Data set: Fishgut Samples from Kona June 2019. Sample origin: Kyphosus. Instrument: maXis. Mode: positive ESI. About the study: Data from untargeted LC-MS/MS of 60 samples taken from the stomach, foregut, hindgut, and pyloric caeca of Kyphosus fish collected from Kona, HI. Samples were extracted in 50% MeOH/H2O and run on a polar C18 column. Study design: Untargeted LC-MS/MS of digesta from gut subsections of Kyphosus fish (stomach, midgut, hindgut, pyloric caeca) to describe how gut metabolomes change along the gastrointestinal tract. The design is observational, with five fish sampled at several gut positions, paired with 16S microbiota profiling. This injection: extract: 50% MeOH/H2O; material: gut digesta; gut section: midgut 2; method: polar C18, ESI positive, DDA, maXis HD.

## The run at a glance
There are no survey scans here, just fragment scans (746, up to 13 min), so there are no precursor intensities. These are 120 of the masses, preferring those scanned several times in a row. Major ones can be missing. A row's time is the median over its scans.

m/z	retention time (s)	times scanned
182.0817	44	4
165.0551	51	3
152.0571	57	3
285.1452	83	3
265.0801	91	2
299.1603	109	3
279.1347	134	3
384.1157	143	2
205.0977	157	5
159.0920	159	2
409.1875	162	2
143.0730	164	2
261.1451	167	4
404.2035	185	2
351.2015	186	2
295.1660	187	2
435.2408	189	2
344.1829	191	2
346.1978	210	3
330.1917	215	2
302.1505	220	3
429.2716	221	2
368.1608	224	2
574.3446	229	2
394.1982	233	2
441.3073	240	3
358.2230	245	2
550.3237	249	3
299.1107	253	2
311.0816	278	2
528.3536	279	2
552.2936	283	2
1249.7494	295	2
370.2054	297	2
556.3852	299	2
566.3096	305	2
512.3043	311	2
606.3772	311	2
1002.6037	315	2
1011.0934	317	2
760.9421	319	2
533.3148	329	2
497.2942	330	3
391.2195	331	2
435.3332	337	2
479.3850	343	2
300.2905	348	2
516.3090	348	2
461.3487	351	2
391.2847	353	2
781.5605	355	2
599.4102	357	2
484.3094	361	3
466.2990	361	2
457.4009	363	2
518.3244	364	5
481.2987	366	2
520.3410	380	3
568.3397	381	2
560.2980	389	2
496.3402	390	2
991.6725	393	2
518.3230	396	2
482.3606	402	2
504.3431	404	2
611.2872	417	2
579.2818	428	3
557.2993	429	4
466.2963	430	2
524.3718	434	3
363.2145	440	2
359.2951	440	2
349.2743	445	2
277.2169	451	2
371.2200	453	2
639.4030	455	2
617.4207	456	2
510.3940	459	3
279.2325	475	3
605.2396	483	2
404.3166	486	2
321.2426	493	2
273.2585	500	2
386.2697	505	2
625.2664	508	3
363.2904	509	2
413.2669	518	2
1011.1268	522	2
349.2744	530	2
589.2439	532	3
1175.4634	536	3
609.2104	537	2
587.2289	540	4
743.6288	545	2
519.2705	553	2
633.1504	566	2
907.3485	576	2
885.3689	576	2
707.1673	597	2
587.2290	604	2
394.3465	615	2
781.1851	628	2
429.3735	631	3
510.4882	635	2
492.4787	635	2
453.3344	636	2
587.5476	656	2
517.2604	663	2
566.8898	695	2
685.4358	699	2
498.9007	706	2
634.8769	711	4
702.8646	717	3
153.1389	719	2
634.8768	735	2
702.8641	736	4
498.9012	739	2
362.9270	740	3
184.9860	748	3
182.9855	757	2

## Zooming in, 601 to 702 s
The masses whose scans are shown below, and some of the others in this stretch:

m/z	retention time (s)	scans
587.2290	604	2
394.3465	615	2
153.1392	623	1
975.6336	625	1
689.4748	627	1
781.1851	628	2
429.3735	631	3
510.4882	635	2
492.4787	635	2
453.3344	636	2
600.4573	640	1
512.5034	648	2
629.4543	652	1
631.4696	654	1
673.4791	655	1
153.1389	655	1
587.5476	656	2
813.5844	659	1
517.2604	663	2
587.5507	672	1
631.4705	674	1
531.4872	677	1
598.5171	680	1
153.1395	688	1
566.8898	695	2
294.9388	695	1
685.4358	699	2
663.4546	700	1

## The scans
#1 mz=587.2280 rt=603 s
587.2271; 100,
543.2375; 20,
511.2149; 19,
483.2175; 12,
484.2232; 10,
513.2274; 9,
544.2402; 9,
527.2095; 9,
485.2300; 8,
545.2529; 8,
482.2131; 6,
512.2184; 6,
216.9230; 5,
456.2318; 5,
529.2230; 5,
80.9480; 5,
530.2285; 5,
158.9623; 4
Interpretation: Precursor loses CO2 to 543.2375, C2H2O3 to 513.2274. No confident formula. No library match.

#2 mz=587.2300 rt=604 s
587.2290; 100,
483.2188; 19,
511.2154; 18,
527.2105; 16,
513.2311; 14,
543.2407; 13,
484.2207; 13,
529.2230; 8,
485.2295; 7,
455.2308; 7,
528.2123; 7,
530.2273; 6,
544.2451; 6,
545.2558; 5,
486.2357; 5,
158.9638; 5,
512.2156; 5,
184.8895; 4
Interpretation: Precursor loses CO2 to 543.2407, C2H4O2 to 527.2105, C2H2O3 to 513.2311. No confident formula. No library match.

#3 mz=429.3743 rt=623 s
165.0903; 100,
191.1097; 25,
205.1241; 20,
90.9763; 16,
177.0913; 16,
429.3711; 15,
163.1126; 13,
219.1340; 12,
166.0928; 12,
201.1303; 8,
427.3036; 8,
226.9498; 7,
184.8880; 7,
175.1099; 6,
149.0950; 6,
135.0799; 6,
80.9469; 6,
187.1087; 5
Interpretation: Best ion formula, uncertain: C29H49O2+. Confidence 0.85.
Assigned peaks: m/z 135.0799 C9H11O+ | m/z 163.1126 C11H15O+ | m/z 165.0903 C10H13O2+ | m/z 177.0913 C11H13O2+ | m/z 429.3711 precursor

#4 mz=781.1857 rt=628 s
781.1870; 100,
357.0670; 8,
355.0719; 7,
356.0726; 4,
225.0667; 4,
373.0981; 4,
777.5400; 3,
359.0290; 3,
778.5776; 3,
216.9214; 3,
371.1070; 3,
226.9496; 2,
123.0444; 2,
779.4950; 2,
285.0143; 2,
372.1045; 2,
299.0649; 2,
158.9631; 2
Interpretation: Reads as siloxane background ion. A better scan would help confirm this. Confidence 0.93.

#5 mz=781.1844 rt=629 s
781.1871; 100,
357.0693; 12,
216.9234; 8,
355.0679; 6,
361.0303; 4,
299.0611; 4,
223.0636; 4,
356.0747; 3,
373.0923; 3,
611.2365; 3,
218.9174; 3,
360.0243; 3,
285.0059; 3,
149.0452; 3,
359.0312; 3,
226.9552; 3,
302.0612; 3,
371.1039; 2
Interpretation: Reads as siloxane background ion. Confidence 0.95.

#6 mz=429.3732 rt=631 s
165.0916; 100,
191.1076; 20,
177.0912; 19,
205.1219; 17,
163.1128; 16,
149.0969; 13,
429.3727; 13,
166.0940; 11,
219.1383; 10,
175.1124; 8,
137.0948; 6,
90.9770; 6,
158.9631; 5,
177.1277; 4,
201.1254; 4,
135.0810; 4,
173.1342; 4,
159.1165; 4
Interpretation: The ion is C29H49O2+. Confidence 0.98. Class: Prenol lipids.
Assigned peaks: m/z 149.0969 C10H13O+ | m/z 163.1128 C11H15O+ | m/z 165.0916 C10H13O2+ | m/z 175.1124 C12H15O+ | m/z 177.0912 C11H13O2+ | m/z 191.1076 C12H15O2+ | m/z 205.1219 C13H17O2+ | m/z 219.1383 C14H19O2+ | m/z 429.3727 precursor
Candidates for C29H48O2 [M+H]+, with the chance of each: Cc1c(C)c2c(c(C)c1O)CCC(C)(C=CCC(C)CCCC(C)CCCC(C)C)O2, p=0.26 | not listed, p=0.74

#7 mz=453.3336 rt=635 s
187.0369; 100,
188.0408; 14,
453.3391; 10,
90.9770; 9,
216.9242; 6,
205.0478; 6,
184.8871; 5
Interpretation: Best ion formula, uncertain: C28H46NaO3+. Confidence 0.58.
Assigned peaks: m/z 187.0369 C9H8NaO3+ | m/z 453.3391 precursor
Candidates for C28H46O3 [M+Na]+, with the chance of each: Cc1c(O)cc2c(c1C=O)OC(C)(CCCC(C)CCCC(C)CCCC(C)C)CC2, p=0.11 | Cc1cc(O)c(C=O)c2c1OC(C)(CCCC(C)CCCC(C)CCCC(C)C)CC2, p=0.10 | CC(=O)c1c(O)ccc2c1OC(C)(CCCC(C)CCCC(C)CCCC(C)C)CC2, p=0.06 | CC(=O)c1cc2c(cc1O)OC(C)(CCCC(C)CCCC(C)CCCC(C)C)CC2, p=0.04 | not listed, p=0.69

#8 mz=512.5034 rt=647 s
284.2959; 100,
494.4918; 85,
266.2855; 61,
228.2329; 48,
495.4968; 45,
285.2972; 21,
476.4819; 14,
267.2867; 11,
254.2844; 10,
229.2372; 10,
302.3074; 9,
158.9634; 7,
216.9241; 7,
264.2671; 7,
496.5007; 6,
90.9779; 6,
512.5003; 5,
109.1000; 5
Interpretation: A weak lead: Cer 32:0;O2, C32H65NO3, [M+H]+. Confidence 0.64.
Assigned peaks: m/z 228.2329 C14H30NO+ | m/z 254.2844 C17H36N+ | m/z 266.2855 C18H36N+ | m/z 284.2959 C18H38NO+ | m/z 302.3074 C18H40NO2+ | m/z 476.4819 C32H62NO+ (2 H2O lost) | m/z 494.4918 C32H64NO2+ (H2O lost) | m/z 512.5003 precursor

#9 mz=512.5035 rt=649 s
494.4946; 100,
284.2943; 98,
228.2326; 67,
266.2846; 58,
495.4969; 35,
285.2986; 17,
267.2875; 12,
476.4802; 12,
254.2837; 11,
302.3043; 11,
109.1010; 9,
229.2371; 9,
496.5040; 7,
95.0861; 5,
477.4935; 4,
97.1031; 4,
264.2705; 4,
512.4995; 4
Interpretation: Level 3: C32H65NO3 | [M+H]+ | Cer 32:0;O2 or isomer. Class: ceramide.
Assigned peaks: m/z 95.0861 C7H11+ | m/z 109.1010 C8H13+ | m/z 228.2326 C14H30NO+ | m/z 254.2837 C17H36N+ | m/z 266.2846 C18H36N+ | m/z 284.2943 C18H38NO+ | m/z 302.3043 C18H40NO2+ | m/z 494.4946 C32H64NO2+ (H2O lost) | m/z 512.4995 precursor

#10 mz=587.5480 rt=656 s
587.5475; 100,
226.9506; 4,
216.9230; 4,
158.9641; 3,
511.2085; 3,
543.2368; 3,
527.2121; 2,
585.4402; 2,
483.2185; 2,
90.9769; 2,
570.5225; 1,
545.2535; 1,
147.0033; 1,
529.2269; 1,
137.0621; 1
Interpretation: Reads as inorganic or metal-containing ion. A better scan would help confirm this. Confidence 0.77.

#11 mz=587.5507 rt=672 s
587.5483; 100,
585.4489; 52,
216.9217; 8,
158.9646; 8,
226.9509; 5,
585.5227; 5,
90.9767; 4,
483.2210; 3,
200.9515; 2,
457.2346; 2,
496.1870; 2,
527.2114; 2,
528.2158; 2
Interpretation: Reads as inorganic or metal-containing ion. Confidence 0.80.

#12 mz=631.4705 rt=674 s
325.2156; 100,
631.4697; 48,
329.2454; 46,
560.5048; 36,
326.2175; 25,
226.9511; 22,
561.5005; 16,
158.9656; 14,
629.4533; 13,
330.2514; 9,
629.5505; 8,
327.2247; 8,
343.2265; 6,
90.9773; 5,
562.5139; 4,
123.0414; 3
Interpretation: [M+Na]+ of C40H64O4; a weak lead is CCC=CCC=CCC=CCC=CCC=CCCCC(=O)OC(C=CCC=CCCCCC)CCCCCCCCC(=O)O or something close to it. Confidence 0.51.
Assigned peaks: m/z 329.2454 C20H34NaO2+ | m/z 631.4697 precursor

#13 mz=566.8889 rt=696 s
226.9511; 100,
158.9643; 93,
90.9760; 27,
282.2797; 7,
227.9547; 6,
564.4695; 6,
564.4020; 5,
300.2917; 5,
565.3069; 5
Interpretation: Reads as salt cluster ion. Confidence 0.80.

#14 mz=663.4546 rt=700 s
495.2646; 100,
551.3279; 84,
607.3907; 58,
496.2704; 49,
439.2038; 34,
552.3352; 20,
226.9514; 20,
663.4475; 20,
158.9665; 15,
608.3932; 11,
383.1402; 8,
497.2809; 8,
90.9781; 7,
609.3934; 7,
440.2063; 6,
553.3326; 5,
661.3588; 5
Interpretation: Level 2: Tris(2,4-di-tert-butylphenyl)phosphate | C42H63O4P | [M+H]+ | CC(C)(C)c1ccc(OP(=O)(Oc2ccc(C(C)(C)C)cc2C(C)(C)C)Oc2ccc(C(C)(C)C)cc2C(C)(C)C)c(C(C)(C)C)c1. Class: Organic phosphoric acids and derivatives.
Assigned peaks: m/z 383.1402 C22H24O4P+ | m/z 439.2038 C26H32O4P+ | m/z 495.2646 C30H40O4P+ | m/z 551.3279 C34H48O4P+ | m/z 552.3352 C34H49O4P+• | m/z 607.3907 C38H56O4P+ (C4H8 lost) | m/z 663.4475 precursor

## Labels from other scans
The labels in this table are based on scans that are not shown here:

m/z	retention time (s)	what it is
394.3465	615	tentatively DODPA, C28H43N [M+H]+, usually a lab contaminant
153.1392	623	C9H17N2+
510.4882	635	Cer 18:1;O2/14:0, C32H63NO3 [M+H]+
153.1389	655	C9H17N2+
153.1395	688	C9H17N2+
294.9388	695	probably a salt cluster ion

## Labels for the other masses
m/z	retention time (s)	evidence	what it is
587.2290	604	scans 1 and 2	unassigned
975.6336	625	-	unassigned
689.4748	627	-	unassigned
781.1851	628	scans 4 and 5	probably a siloxane background ion
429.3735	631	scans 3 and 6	tentatively C29H49O2+
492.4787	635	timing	probably [M+H-H2O]+ of the molecule that gives 510.4882 (Cer 18:1;O2/14:0)
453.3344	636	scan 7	tentatively C28H46NaO3+
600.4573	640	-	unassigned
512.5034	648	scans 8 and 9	tentatively Cer 32:0;O2, C32H65NO3 [M+H]+
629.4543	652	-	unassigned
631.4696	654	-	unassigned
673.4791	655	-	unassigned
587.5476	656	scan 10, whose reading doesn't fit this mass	unassigned
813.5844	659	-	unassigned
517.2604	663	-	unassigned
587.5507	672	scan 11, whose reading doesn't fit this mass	unassigned
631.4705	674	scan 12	tentatively CCC=CCC=CCC=CCC=CCC=CCCCC(=O)OC(C=CCC=CCCCCC)CCCCCCCCC(=O)O or an isomer, C40H64O4 [M+Na]+
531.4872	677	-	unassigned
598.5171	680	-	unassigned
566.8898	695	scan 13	probably a salt cluster ion
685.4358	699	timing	probably [M+Na]+ of the molecule that gives 663.4546 (putatively Tris(2,4-di-tert-butylphenyl)phosphate), usually a lab contaminant
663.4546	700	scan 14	putatively Tris(2,4-di-tert-butylphenyl)phosphate, C42H63O4P [M+H]+, usually a lab contaminant

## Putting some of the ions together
- At 635 s, 2 masses probably come from one molecule, Cer 18:1;O2/14:0 (C32H63NO3): 510.4882 [M+H]+ and 492.4787 [M+H-H2O]+.
- At 700 s, 2 masses probably come from one molecule, putatively Tris(2,4-di-tert-butylphenyl)phosphate (C42H63O4P), usually a lab contaminant: 663.4546 [M+H]+ and 685.4358 [M+Na]+.